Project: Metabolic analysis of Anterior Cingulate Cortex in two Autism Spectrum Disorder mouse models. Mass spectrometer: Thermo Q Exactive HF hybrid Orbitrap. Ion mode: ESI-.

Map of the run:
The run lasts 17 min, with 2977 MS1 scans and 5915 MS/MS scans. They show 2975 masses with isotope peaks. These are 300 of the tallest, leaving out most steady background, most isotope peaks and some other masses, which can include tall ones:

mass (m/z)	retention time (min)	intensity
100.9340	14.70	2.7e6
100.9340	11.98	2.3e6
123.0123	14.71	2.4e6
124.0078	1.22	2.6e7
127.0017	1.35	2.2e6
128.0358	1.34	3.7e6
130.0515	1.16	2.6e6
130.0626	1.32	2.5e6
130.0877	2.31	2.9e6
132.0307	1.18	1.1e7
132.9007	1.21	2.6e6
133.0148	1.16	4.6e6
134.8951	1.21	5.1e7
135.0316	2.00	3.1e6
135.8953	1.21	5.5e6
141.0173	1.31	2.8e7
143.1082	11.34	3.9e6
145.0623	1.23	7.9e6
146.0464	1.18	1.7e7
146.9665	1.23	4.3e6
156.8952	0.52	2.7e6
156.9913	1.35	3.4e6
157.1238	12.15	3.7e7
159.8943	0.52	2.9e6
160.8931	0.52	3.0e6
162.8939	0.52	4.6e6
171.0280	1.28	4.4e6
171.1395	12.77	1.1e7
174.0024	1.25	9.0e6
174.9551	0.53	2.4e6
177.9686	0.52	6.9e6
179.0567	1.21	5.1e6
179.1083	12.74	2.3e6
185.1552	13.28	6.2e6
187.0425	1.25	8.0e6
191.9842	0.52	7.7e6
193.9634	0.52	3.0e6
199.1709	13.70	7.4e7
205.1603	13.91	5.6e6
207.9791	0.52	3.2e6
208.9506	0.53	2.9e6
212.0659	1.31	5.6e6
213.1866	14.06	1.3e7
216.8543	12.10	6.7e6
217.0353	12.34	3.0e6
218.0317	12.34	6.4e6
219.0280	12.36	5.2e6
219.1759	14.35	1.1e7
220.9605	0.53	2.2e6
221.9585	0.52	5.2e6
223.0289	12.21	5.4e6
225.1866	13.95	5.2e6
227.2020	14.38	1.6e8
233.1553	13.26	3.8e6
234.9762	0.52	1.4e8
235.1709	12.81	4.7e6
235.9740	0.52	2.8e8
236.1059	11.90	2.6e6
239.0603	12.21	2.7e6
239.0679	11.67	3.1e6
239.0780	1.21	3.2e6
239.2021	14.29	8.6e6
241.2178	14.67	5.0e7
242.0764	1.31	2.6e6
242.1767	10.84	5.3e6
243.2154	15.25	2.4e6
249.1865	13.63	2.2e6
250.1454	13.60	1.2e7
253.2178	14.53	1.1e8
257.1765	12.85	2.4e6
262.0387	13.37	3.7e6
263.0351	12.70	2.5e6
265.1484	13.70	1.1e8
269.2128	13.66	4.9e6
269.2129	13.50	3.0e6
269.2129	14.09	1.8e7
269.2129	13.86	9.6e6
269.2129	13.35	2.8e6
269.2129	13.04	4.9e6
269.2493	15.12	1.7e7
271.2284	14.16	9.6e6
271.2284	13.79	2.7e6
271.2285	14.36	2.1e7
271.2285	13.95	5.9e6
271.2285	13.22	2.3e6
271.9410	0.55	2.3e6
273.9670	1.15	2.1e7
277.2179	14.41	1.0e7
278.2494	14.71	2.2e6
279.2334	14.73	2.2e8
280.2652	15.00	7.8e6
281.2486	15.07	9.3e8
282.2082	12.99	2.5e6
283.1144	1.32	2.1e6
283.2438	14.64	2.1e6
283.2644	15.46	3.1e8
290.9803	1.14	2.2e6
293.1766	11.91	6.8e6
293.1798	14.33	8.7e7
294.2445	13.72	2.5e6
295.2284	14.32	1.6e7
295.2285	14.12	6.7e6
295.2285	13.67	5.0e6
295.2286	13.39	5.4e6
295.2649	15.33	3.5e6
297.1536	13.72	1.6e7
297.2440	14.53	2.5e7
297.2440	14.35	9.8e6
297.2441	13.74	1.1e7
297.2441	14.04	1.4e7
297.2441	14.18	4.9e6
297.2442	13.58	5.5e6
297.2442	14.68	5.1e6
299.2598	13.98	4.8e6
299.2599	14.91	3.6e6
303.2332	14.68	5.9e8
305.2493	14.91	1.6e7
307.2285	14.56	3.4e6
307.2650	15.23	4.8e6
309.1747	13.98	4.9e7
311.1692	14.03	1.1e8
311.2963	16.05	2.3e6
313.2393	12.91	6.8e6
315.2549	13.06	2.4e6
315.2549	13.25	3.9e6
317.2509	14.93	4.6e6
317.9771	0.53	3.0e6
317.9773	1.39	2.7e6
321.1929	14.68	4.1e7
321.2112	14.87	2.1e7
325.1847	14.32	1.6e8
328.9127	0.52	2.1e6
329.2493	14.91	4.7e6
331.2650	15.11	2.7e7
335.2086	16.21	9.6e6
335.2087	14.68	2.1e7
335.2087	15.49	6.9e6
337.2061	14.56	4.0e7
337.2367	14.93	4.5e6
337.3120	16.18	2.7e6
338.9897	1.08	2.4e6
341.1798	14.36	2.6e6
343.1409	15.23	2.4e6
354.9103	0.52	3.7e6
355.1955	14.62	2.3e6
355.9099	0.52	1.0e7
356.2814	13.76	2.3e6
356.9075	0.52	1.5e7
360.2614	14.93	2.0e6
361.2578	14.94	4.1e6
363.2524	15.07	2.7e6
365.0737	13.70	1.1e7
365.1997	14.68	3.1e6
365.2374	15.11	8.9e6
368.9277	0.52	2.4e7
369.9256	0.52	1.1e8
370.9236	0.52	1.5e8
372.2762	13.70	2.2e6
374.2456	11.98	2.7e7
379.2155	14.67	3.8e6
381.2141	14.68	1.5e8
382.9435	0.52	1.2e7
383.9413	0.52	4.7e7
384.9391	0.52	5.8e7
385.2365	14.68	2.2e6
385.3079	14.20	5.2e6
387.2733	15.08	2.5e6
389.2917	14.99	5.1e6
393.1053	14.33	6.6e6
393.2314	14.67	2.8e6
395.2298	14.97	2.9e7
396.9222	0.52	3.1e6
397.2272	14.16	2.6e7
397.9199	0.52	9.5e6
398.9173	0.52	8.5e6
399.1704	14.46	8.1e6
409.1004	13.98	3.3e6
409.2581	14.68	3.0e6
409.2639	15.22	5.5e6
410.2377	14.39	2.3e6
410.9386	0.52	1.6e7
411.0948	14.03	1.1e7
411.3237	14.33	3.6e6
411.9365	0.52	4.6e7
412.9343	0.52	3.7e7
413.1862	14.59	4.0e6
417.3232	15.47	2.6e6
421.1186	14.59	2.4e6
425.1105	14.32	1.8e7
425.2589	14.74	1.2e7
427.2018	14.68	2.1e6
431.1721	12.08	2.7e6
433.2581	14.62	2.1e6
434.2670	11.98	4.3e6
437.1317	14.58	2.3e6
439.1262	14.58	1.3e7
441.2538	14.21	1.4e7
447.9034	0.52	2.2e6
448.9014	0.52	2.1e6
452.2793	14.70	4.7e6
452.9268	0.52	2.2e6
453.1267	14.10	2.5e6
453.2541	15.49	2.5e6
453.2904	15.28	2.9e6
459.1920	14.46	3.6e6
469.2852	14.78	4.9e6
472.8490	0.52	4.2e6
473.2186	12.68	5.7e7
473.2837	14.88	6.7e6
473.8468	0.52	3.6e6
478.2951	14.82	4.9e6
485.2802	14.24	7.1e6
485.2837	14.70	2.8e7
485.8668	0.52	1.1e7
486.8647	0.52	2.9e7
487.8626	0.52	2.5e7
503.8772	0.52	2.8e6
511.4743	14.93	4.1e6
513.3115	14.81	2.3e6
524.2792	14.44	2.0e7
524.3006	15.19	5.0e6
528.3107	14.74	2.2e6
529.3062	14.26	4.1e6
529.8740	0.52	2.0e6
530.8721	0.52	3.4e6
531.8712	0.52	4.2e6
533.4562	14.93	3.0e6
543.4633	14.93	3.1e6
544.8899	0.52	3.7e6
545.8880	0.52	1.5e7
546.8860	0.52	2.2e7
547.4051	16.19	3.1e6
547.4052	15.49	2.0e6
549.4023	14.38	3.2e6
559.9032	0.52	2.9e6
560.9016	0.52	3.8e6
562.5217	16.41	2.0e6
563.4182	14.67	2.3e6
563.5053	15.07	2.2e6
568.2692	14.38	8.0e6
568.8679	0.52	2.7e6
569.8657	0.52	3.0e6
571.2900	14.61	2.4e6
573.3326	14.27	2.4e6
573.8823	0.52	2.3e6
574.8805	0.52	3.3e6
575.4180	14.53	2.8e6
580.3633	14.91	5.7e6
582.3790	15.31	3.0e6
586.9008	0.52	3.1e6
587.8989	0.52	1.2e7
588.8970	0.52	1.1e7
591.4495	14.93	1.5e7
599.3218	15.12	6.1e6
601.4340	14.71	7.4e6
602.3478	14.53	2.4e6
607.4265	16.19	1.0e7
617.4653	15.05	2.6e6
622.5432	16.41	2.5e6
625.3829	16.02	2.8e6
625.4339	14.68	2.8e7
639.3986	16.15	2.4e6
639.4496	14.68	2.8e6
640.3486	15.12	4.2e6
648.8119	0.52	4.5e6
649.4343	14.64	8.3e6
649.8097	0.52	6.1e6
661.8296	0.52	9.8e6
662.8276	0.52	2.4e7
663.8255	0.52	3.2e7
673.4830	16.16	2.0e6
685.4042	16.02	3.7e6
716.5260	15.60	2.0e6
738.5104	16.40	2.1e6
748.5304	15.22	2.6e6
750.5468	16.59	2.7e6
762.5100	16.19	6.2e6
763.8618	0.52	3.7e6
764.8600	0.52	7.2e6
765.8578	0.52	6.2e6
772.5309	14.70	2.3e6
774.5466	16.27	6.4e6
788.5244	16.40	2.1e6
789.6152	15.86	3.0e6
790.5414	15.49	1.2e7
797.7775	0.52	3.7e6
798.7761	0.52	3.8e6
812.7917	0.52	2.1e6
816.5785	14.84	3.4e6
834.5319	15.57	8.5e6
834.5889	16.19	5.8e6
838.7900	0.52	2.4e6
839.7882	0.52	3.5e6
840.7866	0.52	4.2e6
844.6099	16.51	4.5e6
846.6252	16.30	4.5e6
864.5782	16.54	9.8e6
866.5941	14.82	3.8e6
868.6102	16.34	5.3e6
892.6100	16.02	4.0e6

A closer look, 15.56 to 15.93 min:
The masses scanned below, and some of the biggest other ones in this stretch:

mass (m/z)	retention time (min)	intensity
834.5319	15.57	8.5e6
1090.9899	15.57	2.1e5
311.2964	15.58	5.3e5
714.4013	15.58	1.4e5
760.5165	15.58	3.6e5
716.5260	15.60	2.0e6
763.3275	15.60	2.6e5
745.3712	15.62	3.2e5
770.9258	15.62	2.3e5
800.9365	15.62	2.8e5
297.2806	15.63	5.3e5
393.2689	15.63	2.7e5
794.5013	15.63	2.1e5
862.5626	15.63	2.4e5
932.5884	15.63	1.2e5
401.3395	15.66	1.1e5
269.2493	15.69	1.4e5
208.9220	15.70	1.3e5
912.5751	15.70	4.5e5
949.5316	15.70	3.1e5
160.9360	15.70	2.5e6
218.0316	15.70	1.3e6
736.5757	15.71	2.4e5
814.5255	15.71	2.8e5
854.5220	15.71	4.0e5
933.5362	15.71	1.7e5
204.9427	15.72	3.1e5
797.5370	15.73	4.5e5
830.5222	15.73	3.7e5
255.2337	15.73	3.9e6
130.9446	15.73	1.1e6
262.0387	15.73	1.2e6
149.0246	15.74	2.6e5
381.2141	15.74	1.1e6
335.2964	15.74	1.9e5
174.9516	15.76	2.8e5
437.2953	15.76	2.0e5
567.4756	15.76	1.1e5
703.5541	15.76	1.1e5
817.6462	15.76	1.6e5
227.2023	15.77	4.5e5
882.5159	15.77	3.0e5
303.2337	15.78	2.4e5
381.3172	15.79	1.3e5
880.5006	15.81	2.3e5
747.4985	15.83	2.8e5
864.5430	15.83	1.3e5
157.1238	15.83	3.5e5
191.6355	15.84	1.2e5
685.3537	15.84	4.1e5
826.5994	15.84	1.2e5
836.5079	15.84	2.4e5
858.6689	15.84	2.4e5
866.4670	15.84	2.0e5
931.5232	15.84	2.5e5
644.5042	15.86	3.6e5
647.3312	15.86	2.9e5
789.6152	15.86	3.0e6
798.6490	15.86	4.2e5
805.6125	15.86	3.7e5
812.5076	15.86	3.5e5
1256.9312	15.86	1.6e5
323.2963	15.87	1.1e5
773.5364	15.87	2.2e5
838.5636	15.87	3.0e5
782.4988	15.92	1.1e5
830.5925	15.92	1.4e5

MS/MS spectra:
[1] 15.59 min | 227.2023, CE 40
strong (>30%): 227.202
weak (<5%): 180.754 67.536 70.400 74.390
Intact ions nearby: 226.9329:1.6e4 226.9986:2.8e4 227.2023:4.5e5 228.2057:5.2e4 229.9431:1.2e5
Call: Composition C14H27O2-; not identified further. A better scan would help confirm this.

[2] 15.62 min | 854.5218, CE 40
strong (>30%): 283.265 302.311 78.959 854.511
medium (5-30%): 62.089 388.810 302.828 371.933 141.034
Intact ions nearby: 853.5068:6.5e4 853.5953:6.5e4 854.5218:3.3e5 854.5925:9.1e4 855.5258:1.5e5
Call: Tentative composition C45H77NO12P-. Confidence 0.56.
Fragment ions:
m/z 854.511 C45H77NO12P- (precursor)
m/z 283.265 C18H35O2-
m/z 141.034 C3H10O4P-
m/z 78.959 O3P-

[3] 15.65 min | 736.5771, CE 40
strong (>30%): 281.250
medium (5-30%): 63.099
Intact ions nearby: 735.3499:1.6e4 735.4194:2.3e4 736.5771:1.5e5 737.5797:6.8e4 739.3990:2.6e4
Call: Tentative composition C43H78NO8-. A better scan would help confirm this. Confidence 0.70.
Fragment ions:
m/z 281.250 C18H33O2-

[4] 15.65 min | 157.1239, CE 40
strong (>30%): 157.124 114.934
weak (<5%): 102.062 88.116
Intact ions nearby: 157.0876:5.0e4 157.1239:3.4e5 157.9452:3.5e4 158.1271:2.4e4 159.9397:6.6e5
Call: Composition C9H17O2-; not identified further.

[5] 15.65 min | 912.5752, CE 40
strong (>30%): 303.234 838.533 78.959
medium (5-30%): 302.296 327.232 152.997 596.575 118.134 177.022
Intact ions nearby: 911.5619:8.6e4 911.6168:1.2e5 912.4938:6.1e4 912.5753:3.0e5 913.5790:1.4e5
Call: Likely the lipid PC 42:10 (C50H80NO8P, [M+CH3COO]-). Confidence 0.80.
Fragment ions:
m/z 327.232 C15H36O5P-
m/z 303.234 C20H31O2-
m/z 152.997 C3H6O5P-
m/z 78.959 O3P-

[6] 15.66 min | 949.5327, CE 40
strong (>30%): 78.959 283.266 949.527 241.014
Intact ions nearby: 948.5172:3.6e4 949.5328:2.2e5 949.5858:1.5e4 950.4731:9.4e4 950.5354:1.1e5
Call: Tentative composition C47H82O17P-. The call may need more than this one scan. Confidence 0.60.
Fragment ions:
m/z 949.527 C47H82O17P- (precursor)
m/z 283.266 C18H35O2-
m/z 78.959 O3P-

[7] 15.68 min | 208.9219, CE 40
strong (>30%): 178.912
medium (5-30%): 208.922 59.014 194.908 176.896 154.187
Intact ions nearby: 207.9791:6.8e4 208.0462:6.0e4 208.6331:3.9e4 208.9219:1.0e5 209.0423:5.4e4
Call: Likely inorganic or metal-containing ion. A better scan would help confirm this. Confidence 0.78. The spectrum may be mixed.

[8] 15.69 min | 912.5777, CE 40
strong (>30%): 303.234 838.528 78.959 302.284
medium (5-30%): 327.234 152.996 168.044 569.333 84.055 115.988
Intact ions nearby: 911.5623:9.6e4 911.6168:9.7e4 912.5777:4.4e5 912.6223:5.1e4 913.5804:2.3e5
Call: Likely the lipid PC 42:10 (C50H80NO8P, [M+CH3COO]-). Confidence 0.80.
Fragment ions:
m/z 327.234 C22H31O2-
m/z 303.234 C20H31O2-
m/z 168.044 C4H11NO4P-
m/z 152.996 C3H6O5P-
m/z 78.959 O3P-

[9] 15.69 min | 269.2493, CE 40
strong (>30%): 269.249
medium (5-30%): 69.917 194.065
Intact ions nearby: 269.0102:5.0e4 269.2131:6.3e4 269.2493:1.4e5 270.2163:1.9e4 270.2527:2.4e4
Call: Tentative composition C17H33O2-. A better scan would help confirm this.

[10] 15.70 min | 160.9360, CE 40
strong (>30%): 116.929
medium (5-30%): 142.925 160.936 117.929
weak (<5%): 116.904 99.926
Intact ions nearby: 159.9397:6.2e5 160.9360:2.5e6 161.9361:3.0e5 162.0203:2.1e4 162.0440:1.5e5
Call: Likely inorganic or metal-containing ion. Confidence 0.80.

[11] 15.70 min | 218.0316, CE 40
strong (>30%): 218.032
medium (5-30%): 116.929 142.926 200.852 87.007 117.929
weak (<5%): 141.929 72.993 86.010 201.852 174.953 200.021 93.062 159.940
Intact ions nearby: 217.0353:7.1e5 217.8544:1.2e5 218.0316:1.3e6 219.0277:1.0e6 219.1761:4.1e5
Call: Likely inorganic or metal-containing ion. Confidence 0.80.

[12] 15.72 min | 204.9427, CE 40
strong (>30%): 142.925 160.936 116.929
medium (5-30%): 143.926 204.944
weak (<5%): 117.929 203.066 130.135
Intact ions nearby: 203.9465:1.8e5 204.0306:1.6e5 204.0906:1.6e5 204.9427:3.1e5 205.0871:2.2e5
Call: Likely inorganic or metal-containing ion. Confidence 0.80.

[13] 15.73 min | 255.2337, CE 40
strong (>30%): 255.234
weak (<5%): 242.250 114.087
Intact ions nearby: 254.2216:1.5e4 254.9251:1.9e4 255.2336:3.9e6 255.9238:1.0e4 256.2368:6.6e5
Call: Tentative composition C16H31O2-. A better scan would help confirm this.

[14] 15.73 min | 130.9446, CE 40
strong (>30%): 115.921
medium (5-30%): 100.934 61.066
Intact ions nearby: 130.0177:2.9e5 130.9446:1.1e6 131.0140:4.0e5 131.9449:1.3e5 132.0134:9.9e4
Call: Likely inorganic or metal-containing ion. A better scan would help confirm this. Confidence 0.78.

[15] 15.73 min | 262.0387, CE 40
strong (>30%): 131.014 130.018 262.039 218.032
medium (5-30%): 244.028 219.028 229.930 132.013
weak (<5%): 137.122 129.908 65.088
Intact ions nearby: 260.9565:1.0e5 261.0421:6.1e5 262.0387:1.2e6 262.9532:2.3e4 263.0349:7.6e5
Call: Likely metal adduct ion. Confidence 0.60.

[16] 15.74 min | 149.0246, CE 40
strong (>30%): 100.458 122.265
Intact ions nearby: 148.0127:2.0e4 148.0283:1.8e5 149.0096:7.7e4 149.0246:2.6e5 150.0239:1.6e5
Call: Tentative composition C8H5O3-. A better scan would help confirm this.

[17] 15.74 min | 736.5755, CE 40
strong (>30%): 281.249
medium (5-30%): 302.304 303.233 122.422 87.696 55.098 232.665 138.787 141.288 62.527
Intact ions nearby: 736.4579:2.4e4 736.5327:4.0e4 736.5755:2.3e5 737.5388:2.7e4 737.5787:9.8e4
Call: Tentative composition C43H78NO8-. A better scan would help confirm this. Confidence 0.70.
Fragment ions:
m/z 303.233 C20H31O2-
m/z 281.249 C18H33O2-

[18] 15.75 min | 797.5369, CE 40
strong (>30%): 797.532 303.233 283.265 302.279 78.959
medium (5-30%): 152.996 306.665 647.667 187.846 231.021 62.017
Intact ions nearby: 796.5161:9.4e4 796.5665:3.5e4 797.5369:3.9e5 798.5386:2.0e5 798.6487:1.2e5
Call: Level 3: PG 18:0_20:4 | C44H79O10P | [M-H]-.
Fragment ions:
m/z 797.532 C44H78O10P- (precursor)
m/z 303.233 C20H31O2-
m/z 283.265 C18H35O2-
m/z 231.021 C12H8O3P-
m/z 152.996 C3H6O5P-
m/z 78.959 O3P-

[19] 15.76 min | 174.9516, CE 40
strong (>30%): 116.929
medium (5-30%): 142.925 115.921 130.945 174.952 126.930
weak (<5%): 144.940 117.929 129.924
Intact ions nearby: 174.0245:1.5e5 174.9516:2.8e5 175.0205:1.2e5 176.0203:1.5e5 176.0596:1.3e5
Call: Likely inorganic or metal-containing ion. Confidence 0.80. The spectrum may be mixed.

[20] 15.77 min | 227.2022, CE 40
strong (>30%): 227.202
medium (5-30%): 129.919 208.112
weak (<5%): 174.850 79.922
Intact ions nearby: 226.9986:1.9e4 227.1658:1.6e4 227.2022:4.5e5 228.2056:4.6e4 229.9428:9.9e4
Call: Tentative composition C14H27O2-.

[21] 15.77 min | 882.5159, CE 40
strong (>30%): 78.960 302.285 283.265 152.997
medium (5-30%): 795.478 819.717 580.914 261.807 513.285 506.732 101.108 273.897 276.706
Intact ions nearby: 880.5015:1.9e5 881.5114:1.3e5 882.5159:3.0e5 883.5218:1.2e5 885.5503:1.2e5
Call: Tentative composition C46H77NO13P-. A better scan would help confirm this. Confidence 0.69.
Fragment ions:
m/z 513.285 C23H46O10P-
m/z 283.265 C18H35O2-
m/z 152.997 C3H6O5P-
m/z 78.960 O3P-

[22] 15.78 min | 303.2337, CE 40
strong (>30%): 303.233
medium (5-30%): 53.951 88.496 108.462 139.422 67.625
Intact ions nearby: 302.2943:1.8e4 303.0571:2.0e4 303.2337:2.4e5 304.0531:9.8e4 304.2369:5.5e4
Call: Composition C20H31O2-; not identified further. A better scan would help confirm this.

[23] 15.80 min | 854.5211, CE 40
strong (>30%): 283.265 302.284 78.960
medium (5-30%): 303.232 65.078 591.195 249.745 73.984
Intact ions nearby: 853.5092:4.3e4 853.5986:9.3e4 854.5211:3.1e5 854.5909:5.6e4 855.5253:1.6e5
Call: Tentative composition C45H77NO12P-. Confidence 0.61.
Fragment ions:
m/z 283.265 C18H35O2-
m/z 78.960 O3P-

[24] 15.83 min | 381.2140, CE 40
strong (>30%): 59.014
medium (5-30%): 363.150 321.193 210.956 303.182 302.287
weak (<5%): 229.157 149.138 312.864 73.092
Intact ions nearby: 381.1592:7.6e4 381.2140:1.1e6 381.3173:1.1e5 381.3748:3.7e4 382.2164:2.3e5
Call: Mass differences fit C2H4O2 to 321.193. Formula candidates: C17H33O9- 0.77. If C17H33O9-: assigned product ions: 321.193 C15H29O7-, 303.182 C15H27O6-, 59.014 C2H3O2-. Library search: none.

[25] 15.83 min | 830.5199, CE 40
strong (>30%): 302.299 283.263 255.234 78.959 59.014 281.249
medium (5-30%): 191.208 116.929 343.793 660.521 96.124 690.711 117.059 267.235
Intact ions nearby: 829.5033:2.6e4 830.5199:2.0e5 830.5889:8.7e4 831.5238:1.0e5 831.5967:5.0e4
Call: Tentatively the lipid PE 34:1 (C39H76NO8P, [M+CF3COO]-). Another ion of the same compound would help confirm this. Confidence 0.59.
Fragment ions:
m/z 281.249 C18H33O2-
m/z 255.234 C16H31O2-
m/z 117.059 C8H7N-•
m/z 78.959 O3P-
m/z 59.014 C2H3O2-

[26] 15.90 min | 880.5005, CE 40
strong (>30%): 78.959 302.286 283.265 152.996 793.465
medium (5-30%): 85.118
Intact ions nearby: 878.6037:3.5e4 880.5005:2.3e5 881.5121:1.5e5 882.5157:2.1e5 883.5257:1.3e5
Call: Tentative composition C46H75NO13P-. Confidence 0.72. Likely class: Glycerophospholipids.
Fragment ions:
m/z 302.286 C21H36N-
m/z 283.265 C18H35O2-
m/z 152.996 C3H6O5P-
m/z 78.959 O3P-

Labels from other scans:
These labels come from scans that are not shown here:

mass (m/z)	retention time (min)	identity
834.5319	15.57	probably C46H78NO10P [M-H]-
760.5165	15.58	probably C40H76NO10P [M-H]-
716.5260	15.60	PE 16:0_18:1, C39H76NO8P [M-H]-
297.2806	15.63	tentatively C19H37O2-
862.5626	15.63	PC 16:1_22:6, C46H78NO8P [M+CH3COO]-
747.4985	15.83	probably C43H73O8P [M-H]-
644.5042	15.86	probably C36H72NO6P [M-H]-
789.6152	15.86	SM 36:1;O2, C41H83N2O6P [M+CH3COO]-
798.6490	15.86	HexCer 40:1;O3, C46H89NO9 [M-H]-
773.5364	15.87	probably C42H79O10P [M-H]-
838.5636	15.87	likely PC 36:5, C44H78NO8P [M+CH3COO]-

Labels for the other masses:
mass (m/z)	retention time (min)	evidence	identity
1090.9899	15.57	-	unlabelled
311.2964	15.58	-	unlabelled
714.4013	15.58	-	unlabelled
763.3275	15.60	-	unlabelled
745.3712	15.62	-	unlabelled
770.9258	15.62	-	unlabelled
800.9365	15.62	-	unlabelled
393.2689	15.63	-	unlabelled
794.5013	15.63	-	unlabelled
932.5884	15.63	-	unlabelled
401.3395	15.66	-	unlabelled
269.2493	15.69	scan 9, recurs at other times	tentatively C17H33O2- (perhaps background, or a peak's tail)
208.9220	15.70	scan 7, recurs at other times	probably an inorganic or metal-containing ion (perhaps background, or a peak's tail)
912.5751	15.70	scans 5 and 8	likely PC 42:10, C50H80NO8P [M+CH3COO]-
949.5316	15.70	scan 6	tentatively C47H82O17P-
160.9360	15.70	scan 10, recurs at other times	probably an inorganic or metal-containing ion (perhaps background, or a peak's tail)
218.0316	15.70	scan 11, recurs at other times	probably an inorganic or metal-containing ion (perhaps background, or a peak's tail)
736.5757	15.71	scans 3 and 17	tentatively C43H78NO8-
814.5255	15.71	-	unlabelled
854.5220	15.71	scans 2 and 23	tentatively C45H77NO12P-
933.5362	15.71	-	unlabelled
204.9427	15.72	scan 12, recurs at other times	probably an inorganic or metal-containing ion (perhaps background, or a peak's tail)
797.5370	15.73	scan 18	PG 18:0_20:4 or its isomer BMP, C44H79O10P [M-H]-
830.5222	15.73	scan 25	tentatively PE 34:1, C39H76NO8P [M+CF3COO]-
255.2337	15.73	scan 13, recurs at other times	tentatively C16H31O2- (perhaps background, or a peak's tail)
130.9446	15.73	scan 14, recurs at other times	probably an inorganic or metal-containing ion (perhaps background, or a peak's tail)
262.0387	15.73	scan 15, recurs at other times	probably a metal adduct ion (perhaps background, or a peak's tail)
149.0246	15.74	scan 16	tentatively C8H5O3-
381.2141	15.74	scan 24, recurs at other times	unlabelled (perhaps background, or a peak's tail)
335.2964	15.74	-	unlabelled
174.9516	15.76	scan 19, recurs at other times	probably an inorganic or metal-containing ion (perhaps background, or a peak's tail)
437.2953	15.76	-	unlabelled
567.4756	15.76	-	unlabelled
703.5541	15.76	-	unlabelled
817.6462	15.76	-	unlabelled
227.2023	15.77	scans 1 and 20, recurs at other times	probably C14H27O2- (perhaps background, or a peak's tail)
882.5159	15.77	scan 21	tentatively C46H77NO13P-
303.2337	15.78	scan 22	probably C20H31O2-
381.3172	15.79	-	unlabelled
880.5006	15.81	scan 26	tentatively C46H75NO13P-
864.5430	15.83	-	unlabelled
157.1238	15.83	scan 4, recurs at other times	probably C9H17O2- (perhaps background, or a peak's tail)
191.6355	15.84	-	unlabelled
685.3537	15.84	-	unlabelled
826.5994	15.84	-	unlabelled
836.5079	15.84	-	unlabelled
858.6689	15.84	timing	probably [M+CH3COO]- of the molecule that gives 798.6490 (HexCer 40:1;O3)
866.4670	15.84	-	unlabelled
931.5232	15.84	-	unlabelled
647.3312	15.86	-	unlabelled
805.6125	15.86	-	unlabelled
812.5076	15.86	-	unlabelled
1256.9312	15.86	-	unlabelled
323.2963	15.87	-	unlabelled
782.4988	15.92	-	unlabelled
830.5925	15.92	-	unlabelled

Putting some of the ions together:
- At 15.86 min, 2 masses probably come from one molecule, HexCer 40:1;O3 (C46H89NO9): 798.6490 [M-H]- and 858.6689 [M+CH3COO]-.